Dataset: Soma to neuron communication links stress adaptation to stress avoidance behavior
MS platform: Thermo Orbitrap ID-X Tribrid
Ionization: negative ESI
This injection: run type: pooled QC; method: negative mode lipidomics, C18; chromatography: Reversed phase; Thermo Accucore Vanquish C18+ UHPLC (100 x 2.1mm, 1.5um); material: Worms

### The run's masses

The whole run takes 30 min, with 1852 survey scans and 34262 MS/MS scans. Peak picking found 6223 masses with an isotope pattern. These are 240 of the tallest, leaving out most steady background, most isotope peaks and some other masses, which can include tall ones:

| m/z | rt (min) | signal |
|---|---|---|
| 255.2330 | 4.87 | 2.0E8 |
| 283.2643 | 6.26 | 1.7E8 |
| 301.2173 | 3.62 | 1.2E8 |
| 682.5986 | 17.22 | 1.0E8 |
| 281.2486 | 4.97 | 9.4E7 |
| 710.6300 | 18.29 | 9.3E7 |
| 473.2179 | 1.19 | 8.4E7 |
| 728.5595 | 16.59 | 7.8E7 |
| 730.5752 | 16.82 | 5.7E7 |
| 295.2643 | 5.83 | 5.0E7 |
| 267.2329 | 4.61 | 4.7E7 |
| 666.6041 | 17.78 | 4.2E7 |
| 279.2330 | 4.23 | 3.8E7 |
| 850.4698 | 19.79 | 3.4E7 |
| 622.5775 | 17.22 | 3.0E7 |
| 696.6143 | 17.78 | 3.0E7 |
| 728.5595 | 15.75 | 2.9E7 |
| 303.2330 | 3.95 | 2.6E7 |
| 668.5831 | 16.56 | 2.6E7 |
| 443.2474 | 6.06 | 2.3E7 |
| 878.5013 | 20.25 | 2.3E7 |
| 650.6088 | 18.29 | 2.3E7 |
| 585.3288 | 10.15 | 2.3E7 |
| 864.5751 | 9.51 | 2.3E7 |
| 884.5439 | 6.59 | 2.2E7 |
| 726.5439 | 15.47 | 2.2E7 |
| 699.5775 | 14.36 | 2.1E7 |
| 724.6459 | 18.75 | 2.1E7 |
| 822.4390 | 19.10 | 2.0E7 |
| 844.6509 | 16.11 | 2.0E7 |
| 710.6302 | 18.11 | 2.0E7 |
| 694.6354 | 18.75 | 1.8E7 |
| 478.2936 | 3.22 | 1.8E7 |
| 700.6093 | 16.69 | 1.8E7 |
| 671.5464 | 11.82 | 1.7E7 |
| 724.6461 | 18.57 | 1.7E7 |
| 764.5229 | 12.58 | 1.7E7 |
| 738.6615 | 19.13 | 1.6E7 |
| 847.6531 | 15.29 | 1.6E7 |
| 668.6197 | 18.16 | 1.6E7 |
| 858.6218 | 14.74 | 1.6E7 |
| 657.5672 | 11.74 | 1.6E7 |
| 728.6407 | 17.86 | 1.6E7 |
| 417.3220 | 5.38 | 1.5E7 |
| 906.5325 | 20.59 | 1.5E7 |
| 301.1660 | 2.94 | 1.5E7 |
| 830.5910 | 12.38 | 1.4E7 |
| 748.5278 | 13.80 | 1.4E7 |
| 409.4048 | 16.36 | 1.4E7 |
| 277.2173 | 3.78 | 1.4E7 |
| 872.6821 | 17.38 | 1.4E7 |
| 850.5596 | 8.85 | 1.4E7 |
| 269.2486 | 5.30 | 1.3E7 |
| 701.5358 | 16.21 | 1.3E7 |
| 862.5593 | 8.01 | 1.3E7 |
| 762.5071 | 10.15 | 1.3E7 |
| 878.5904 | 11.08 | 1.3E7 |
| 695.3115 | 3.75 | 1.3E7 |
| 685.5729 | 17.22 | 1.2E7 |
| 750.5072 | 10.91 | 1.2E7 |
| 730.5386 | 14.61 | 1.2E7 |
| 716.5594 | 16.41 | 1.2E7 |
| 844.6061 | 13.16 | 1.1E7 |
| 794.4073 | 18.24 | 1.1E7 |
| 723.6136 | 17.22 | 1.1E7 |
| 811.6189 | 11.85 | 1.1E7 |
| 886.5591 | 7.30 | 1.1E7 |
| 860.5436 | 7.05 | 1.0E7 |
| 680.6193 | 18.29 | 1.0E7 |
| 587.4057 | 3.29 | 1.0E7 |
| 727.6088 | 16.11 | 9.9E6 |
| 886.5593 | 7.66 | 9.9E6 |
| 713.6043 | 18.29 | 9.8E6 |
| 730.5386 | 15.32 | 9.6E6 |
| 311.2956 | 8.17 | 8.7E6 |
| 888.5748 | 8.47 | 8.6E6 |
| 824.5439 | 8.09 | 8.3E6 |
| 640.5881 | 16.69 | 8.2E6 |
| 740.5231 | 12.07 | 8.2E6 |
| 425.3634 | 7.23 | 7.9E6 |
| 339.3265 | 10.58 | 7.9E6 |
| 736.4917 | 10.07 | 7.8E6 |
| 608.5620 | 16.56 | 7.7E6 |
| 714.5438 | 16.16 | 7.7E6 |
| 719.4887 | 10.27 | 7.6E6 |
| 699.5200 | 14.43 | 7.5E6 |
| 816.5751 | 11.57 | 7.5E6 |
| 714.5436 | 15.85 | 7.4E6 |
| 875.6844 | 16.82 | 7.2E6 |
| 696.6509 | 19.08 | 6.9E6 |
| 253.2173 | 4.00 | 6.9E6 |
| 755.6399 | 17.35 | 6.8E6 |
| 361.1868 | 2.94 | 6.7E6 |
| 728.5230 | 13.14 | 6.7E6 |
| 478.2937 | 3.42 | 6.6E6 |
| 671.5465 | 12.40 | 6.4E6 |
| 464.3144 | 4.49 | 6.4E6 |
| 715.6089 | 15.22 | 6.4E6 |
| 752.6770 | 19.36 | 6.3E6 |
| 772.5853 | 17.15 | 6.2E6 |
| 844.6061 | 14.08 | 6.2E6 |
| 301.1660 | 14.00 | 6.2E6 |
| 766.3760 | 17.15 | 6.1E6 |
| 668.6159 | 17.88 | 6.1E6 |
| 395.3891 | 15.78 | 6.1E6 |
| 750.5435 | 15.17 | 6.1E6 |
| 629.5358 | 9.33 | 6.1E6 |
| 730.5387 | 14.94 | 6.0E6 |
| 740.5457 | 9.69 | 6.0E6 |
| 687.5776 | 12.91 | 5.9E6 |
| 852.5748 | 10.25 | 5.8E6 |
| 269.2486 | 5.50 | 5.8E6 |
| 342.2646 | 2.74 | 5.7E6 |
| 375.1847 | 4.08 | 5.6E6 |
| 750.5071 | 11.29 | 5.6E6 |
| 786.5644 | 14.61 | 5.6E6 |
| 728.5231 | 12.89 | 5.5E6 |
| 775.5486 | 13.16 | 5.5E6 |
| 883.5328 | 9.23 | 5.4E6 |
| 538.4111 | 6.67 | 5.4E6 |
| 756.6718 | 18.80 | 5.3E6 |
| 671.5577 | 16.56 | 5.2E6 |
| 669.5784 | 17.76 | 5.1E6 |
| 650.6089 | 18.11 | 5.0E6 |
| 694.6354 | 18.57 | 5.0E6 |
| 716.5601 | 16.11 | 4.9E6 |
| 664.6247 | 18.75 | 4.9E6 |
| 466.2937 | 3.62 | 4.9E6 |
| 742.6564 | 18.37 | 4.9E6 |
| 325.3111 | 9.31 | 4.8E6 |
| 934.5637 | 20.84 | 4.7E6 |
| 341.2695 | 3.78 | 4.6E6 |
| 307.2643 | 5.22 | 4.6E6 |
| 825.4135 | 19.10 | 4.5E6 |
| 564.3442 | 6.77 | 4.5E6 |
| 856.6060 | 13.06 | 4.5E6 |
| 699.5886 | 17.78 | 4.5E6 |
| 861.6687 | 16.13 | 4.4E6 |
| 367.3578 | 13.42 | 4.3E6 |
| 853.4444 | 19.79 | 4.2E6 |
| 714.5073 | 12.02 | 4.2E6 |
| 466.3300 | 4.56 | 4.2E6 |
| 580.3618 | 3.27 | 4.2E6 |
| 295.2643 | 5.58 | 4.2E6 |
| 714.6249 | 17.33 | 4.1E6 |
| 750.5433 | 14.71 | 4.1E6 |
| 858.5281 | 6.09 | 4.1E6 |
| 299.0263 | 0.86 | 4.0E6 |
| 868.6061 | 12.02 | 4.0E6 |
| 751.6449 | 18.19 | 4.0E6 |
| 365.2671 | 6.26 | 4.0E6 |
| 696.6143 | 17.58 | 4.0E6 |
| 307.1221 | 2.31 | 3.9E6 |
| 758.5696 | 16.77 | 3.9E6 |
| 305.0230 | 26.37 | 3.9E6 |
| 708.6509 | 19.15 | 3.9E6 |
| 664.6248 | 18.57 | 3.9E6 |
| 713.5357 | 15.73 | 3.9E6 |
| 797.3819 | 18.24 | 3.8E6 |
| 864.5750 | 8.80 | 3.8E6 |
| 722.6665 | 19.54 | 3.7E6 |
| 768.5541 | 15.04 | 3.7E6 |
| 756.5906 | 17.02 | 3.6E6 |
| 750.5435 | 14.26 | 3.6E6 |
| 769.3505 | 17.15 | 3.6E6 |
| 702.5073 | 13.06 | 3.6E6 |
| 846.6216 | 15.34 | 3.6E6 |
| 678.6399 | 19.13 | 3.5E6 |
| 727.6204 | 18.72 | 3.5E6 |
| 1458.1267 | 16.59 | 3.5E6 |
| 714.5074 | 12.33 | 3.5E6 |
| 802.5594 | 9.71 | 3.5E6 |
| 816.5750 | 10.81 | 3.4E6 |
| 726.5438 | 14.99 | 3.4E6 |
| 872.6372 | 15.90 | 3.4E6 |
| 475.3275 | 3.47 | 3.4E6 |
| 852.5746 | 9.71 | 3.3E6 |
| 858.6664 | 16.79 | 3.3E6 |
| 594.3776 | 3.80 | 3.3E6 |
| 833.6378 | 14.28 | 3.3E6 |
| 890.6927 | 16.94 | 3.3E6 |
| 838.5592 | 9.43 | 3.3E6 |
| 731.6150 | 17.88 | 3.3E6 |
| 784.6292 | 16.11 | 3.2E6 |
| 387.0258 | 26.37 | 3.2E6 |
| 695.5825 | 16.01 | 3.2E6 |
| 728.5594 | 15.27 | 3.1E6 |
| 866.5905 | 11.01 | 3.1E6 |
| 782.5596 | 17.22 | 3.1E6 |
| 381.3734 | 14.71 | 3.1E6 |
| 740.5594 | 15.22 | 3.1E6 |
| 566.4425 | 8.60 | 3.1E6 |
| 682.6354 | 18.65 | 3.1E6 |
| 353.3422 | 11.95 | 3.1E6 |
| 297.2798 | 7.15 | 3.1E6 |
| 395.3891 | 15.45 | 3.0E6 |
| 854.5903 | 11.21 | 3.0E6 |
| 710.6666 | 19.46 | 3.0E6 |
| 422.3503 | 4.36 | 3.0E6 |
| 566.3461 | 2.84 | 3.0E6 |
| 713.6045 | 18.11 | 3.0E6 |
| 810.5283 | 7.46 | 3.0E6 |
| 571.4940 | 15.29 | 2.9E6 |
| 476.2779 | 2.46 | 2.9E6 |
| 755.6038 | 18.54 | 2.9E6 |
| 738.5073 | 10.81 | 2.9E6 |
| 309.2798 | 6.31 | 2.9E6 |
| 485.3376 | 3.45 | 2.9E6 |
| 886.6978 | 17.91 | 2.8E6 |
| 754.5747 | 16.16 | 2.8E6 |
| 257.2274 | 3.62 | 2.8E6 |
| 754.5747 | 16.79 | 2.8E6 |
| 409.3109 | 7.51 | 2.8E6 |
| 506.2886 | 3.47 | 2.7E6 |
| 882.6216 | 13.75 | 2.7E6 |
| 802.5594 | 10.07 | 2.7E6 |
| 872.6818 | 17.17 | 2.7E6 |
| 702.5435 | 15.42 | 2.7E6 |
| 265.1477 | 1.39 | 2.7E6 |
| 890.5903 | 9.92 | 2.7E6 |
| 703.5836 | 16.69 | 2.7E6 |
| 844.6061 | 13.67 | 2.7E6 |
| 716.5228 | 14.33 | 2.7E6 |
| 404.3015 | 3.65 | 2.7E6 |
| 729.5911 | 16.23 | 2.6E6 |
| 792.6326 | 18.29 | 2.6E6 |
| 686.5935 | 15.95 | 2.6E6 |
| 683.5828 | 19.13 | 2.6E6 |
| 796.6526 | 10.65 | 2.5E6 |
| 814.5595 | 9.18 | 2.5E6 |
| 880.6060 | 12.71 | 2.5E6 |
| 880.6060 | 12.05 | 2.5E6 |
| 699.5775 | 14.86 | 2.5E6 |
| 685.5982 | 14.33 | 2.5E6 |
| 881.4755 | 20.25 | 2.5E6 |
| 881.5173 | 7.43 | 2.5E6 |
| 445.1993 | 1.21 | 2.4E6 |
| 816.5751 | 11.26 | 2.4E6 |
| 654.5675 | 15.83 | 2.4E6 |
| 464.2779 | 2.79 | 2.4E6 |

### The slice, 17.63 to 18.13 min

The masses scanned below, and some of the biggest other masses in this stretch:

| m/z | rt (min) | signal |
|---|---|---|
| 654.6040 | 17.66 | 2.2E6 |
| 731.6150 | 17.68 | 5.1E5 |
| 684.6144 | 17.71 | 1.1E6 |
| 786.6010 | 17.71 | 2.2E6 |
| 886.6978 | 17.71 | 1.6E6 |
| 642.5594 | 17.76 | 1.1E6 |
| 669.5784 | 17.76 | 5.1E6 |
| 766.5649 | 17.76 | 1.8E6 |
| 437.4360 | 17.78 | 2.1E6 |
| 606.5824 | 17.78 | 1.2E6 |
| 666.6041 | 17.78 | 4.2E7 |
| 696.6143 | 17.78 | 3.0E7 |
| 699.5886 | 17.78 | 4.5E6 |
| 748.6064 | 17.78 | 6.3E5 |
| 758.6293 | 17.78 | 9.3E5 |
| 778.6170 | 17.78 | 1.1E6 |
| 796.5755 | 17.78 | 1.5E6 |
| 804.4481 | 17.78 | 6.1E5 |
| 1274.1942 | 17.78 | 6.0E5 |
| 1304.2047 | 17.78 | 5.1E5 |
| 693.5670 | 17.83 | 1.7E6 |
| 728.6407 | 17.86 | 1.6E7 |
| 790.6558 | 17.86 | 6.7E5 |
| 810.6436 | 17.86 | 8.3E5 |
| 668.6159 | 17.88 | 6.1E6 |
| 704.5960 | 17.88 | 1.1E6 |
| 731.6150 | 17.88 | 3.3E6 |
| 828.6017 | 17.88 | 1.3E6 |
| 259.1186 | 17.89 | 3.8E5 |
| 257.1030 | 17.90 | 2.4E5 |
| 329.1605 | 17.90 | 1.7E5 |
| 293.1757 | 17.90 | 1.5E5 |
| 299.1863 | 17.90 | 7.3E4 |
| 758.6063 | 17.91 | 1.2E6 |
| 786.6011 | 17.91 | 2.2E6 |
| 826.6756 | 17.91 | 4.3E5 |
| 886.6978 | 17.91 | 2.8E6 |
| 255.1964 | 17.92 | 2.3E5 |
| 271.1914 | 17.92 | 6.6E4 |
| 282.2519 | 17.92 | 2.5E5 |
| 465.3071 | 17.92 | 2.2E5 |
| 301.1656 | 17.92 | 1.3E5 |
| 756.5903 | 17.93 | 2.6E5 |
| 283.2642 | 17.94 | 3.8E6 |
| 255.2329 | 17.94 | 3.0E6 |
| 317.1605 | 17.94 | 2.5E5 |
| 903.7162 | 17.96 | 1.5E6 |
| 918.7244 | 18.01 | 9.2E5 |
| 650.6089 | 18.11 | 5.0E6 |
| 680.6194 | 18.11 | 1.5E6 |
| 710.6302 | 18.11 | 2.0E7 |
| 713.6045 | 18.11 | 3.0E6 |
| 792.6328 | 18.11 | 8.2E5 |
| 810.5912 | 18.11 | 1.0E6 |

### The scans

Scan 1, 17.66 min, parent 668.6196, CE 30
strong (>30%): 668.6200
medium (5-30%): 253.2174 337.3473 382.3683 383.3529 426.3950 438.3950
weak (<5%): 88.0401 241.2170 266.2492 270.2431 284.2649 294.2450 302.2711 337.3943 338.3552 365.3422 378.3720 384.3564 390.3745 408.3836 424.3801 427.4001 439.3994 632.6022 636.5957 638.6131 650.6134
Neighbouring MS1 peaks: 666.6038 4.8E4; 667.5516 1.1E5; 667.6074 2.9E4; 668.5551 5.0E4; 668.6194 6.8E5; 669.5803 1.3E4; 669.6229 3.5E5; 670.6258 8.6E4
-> Composition C41H82NO5-; not identified further. Class: Sphingolipids.
Annotated peaks: m/z 241.2170 C15H29O2-; m/z 253.2174 C16H29O2-; m/z 270.2431 C16H32NO2-; m/z 337.3473 C23H45O-; m/z 365.3422 C24H45O2-; m/z 382.3683 C24H48NO2-; m/z 383.3529 C24H47O3-; m/z 408.3836 C26H50NO2-; m/z 424.3801 C26H50NO3-; m/z 426.3950 C26H52NO3-; m/z 438.3950 C27H52NO3-; m/z 668.6200 C41H82NO5- precursor

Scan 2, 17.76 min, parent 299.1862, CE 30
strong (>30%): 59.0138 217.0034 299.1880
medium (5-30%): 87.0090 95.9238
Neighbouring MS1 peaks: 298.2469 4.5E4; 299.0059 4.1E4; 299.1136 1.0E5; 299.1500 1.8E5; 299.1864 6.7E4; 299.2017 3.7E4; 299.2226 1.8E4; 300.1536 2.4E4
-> Best ion formula, uncertain: C16H27O5-. This ion alone may not settle the call. The spectrum may be mixed.

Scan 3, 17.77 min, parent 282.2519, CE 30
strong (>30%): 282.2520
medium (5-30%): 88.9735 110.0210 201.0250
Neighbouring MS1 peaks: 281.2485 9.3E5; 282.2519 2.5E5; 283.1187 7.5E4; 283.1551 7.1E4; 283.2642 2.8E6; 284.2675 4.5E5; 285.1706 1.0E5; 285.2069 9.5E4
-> Best ion formula, uncertain: C18H33O2-. What was isolated is the M+1 isotope of that ion.

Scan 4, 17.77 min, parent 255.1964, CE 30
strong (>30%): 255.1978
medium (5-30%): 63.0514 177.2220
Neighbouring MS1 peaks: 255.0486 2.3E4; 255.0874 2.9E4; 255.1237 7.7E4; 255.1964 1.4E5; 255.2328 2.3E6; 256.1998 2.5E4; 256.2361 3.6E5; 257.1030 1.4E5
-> Best ion formula, uncertain: C15H27O3-. This scan alone may not settle the call. The spectrum may be mixed.

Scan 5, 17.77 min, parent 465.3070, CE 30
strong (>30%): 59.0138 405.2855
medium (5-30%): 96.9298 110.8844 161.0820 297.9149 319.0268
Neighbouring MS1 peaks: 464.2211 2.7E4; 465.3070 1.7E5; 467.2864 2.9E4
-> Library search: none. Ranked ion formulas (unconfirmed): C23H45O9- 0.61. Assuming C23H45O9-: fragment formulas: 405.2855 C21H41O7-, 161.0820 C7H13O4-, 59.0138 C2H3O2-. Losses from the precursor: C2H4O2 to 405.2855.

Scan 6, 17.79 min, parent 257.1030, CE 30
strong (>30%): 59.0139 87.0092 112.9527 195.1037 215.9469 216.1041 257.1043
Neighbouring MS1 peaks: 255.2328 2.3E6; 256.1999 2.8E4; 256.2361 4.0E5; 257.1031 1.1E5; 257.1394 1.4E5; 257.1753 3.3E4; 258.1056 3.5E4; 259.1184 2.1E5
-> Composition C12H17O6-; not identified further. This scan alone may not settle the call. The spectrum may be mixed.

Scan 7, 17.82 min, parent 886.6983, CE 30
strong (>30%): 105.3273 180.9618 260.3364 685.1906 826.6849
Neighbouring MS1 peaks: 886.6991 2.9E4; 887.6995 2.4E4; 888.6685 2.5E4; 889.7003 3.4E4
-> Best ion formula, uncertain: C50H96NO11-.

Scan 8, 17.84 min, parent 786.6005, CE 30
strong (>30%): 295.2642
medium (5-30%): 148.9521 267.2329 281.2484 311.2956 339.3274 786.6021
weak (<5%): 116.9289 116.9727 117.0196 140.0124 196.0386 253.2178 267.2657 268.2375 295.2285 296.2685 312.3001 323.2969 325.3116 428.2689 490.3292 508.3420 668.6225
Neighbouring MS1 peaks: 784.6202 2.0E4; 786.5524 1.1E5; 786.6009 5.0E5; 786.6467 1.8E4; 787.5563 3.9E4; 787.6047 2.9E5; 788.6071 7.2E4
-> Lipid: PE 19:1_20:0 (C44H86NO8P, [M-H]-). Chain lengths come from the fragments; sn-positions and double-bond positions are open.
Annotated peaks: m/z 267.2329 C17H31O2-; m/z 281.2484 C18H33O2-; m/z 295.2642 C19H35O2-; m/z 311.2956 C20H39O2-; m/z 339.3274 C22H43O2-; m/z 786.6021 C44H85NO8P- precursor

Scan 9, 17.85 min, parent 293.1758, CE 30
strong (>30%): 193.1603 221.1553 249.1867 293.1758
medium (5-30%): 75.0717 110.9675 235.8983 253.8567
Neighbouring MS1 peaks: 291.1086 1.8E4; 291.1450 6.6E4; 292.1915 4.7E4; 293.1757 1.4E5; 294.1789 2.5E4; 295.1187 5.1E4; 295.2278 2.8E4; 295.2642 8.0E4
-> Composition C17H25O4-; not identified further.
Annotated peaks: m/z 193.1603 C13H21O-; m/z 221.1553 C14H21O2- (loss of C3H4O2); m/z 249.1867 C16H25O2- (loss of CO2); m/z 293.1758 C17H25O4- precursor

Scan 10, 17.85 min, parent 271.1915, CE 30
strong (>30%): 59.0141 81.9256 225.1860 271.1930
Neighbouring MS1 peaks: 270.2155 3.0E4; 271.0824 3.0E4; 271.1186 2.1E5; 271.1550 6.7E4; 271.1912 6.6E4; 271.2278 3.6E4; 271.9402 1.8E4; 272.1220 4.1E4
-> Composition C15H27O4-; not identified further.
Annotated peaks: m/z 59.0141 C2H3O2-; m/z 225.1860 C14H25O2- (loss of CH2O2); m/z 271.1930 C15H27O4- precursor

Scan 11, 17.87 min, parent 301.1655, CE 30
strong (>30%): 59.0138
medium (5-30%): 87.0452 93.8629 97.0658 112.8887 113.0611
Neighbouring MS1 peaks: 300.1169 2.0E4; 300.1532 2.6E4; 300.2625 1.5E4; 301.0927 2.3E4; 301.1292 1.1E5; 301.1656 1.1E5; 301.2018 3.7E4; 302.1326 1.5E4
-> Composition C15H25O6-; not identified further.
Annotated peaks: m/z 59.0138 C2H3O2-; m/z 87.0452 C4H7O2-; m/z 97.0658 C6H9O-; m/z 113.0611 C6H9O2-

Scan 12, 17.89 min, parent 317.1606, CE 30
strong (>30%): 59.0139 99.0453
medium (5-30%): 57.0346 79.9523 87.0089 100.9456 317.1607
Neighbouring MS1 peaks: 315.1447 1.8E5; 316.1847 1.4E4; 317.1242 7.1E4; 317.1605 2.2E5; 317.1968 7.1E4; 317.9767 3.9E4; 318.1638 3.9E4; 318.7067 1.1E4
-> Composition C15H25O7-; not identified further.
Annotated peaks: m/z 57.0346 C3H5O-; m/z 59.0139 C2H3O2-; m/z 87.0089 C3H3O3-; m/z 99.0453 C5H7O2-; m/z 317.1607 C15H25O7- precursor

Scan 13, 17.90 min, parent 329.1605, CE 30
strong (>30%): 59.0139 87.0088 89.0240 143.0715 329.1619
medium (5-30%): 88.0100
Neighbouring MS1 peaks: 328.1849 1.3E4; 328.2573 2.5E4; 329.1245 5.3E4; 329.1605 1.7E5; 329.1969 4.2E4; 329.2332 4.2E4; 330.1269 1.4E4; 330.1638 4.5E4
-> Best ion formula, uncertain: C16H25O7-.
Annotated peaks: m/z 59.0139 C2H3O2-; m/z 87.0088 C3H3O3-; m/z 89.0240 C3H5O3-; m/z 143.0715 C7H11O3-; m/z 329.1619 C16H25O7- precursor

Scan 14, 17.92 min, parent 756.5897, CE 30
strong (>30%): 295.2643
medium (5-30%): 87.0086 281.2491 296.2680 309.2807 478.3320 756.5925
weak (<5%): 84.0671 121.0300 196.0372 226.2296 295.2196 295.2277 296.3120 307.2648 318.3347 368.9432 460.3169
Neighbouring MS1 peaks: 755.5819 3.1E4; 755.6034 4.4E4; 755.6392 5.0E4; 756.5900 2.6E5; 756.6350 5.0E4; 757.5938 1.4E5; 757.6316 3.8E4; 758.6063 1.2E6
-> Likely formula C43H84NO7P ([M-H]-, ion C43H83NO7P-).
Annotated peaks: m/z 87.0086 C3H3O3-; m/z 281.2491 C18H33O2-; m/z 295.2643 C19H35O2-; m/z 309.2807 C20H37O2-; m/z 756.5925 C43H83NO7P- precursor

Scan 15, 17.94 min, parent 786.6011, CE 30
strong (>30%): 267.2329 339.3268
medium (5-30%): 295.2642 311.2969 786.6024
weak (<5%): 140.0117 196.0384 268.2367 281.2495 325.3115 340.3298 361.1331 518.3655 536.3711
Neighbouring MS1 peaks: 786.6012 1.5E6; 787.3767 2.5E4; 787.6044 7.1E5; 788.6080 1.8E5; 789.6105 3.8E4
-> The fragments point to phosphatidylethanolamine: PE 17:1_22:0, C44H86NO8P, [M-H]-. Chain lengths come from the fragments; sn-positions and double-bond positions are open.
Annotated peaks: m/z 140.0117 C2H7NO4P-; m/z 267.2329 C17H31O2-; m/z 295.2642 C19H35O2-; m/z 339.3268 C22H43O2-; m/z 536.3711 C27H55NO7P-; m/z 786.6024 C44H85NO8P- precursor

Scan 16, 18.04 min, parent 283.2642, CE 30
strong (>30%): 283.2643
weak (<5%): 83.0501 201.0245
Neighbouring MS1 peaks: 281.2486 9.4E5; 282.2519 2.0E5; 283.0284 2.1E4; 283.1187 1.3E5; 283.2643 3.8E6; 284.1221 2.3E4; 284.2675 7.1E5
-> Best ion formula, uncertain: C18H35O2-. This scan alone may not settle the call.

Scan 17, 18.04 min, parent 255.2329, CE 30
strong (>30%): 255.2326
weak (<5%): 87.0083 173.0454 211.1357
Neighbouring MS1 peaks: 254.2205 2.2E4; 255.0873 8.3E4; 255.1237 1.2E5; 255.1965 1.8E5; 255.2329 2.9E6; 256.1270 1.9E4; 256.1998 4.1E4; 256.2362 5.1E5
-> Best ion formula, uncertain: C16H31O2-. This scan alone may not settle the call.

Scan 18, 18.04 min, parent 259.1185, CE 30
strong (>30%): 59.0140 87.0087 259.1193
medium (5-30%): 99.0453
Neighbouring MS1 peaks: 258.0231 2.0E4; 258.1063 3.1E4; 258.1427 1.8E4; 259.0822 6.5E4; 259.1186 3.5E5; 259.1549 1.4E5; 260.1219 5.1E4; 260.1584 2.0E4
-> Likely formula C11H18O4 ([M+HCOO]-, ion C12H19O6-).
Annotated peaks: m/z 59.0140 C2H3O2-; m/z 87.0087 C3H3O3-; m/z 99.0453 C5H7O2-; m/z 259.1193 C12H19O6- precursor

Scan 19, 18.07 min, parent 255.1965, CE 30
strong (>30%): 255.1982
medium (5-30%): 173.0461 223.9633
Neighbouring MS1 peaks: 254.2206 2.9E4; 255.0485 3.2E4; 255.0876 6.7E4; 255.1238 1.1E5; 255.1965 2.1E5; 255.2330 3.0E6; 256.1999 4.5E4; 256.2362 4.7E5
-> Best ion formula, uncertain: C15H27O3-. This scan alone may not settle the call. The spectrum may be mixed.

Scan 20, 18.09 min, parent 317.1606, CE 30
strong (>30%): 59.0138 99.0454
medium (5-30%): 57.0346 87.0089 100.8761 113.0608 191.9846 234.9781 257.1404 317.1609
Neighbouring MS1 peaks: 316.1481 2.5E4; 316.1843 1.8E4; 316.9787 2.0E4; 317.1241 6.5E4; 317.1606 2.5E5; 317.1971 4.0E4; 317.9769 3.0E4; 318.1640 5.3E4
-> Best ion formula, uncertain: C15H25O7-.
Annotated peaks: m/z 57.0346 C3H5O-; m/z 59.0138 C2H3O2-; m/z 87.0089 C3H3O3-; m/z 99.0454 C5H7O2-; m/z 113.0608 C6H9O2-; m/z 257.1404 C13H21O5- (loss of C2H4O2); m/z 317.1609 C15H25O7- precursor

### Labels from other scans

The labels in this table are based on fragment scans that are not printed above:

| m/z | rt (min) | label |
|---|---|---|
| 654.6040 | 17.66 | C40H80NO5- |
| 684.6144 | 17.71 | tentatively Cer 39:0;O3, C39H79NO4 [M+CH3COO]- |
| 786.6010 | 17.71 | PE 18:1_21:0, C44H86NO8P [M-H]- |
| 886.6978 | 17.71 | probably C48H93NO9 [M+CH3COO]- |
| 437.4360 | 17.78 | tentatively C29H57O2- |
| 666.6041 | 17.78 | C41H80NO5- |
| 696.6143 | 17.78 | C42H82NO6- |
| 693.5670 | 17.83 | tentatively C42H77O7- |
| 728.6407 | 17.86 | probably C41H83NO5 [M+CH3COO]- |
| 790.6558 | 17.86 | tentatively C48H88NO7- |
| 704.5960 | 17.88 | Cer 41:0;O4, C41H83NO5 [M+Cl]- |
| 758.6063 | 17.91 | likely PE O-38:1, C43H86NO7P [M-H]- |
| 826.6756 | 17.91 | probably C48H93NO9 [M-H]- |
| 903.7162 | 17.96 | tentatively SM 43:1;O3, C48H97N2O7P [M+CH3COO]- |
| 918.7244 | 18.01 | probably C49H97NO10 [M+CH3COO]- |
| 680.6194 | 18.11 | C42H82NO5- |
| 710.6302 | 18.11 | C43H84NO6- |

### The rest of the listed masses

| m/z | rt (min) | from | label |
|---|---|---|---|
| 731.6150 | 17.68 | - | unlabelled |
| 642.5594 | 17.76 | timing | probably [M+Cl]- of the molecule that gives 666.6041 (C39H77NO3) |
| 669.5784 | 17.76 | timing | probably [M+NO3]- of the molecule that gives 666.6041 (C39H77NO3) |
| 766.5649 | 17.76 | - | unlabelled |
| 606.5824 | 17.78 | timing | probably [M-H]- of the molecule that gives 666.6041 (C39H77NO3) |
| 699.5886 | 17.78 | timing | probably [M+NO3]- of the molecule that gives 696.6143 (C40H79NO4) |
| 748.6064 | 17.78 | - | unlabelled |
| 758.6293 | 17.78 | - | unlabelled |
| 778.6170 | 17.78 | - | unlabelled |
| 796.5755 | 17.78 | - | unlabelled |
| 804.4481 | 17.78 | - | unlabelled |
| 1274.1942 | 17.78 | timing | probably [2M-H]- of the molecule that gives 696.6143 (C40H79NO4) |
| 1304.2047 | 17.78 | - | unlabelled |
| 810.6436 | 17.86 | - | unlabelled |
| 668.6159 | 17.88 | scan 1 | C41H82NO5- |
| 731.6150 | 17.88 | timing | probably [M+NO3]- of the molecule that gives 704.5960 (Cer 41:0;O4) |
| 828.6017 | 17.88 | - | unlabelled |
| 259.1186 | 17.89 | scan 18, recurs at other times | probably C11H18O4 [M+HCOO]- (perhaps background, or a peak's tail) |
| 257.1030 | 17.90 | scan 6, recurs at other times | probably C12H17O6- (the spectrum may be mixed) (perhaps background, or a peak's tail) |
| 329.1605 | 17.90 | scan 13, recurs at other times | tentatively C16H25O7- (perhaps background, or a peak's tail) |
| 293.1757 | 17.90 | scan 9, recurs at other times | C17H25O4- (perhaps background, or a peak's tail) |
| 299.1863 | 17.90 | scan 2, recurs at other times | tentatively C16H27O5- (the spectrum may be mixed) (perhaps background, or a peak's tail) |
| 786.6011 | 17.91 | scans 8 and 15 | PE 19:1_20:0, C44H86NO8P [M-H]- |
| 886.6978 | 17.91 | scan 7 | tentatively C50H96NO11- |
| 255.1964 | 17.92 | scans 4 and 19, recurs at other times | tentatively C15H27O3- (the spectrum may be mixed) (perhaps background, or a peak's tail) |
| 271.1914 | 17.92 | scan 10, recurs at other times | C15H27O4- (perhaps background, or a peak's tail) |
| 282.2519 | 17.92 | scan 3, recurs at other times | perhaps an isotope peak of C18H33O2- (perhaps background, or a peak's tail) |
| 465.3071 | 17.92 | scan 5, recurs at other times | unlabelled (perhaps background, or a peak's tail) |
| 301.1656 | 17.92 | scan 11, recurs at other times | C15H25O6- (perhaps background, or a peak's tail) |
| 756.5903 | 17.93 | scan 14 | probably C43H84NO7P [M-H]- |
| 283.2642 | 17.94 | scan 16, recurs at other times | tentatively C18H35O2- (perhaps background, or a peak's tail) |
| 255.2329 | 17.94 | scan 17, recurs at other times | tentatively C16H31O2- (perhaps background, or a peak's tail) |
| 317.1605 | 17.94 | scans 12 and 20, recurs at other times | C15H25O7- (perhaps background, or a peak's tail) |
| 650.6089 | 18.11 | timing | probably [M-H]- of the molecule that gives 710.6302 (C41H81NO4) |
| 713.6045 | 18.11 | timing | probably [M+NO3]- of the molecule that gives 710.6302 (C41H81NO4) |
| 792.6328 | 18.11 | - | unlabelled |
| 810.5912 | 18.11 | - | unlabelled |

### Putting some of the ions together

- At 17.78 min, 4 masses probably come from one molecule, C39H77NO3: 666.6041 [M+CH3COO]-, 606.5824 [M-H]-, 642.5594 [M+Cl]- and 669.5784 [M+NO3]-.
- At 17.78 min, 3 masses probably come from one molecule, C40H79NO4: 696.6143 [M+CH3COO]-, 699.5886 [M+NO3]- and 1274.1942 [2M-H]-.
- At 17.88 min, 2 masses probably come from one molecule, Cer 41:0;O4 (C41H83NO5): 704.5960 [M+Cl]- and 731.6150 [M+NO3]-.
- At 18.11 min, 3 masses probably come from one molecule, C41H81NO4: 710.6302 [M+CH3COO]-, 650.6089 [M-H]- and 713.6045 [M+NO3]-.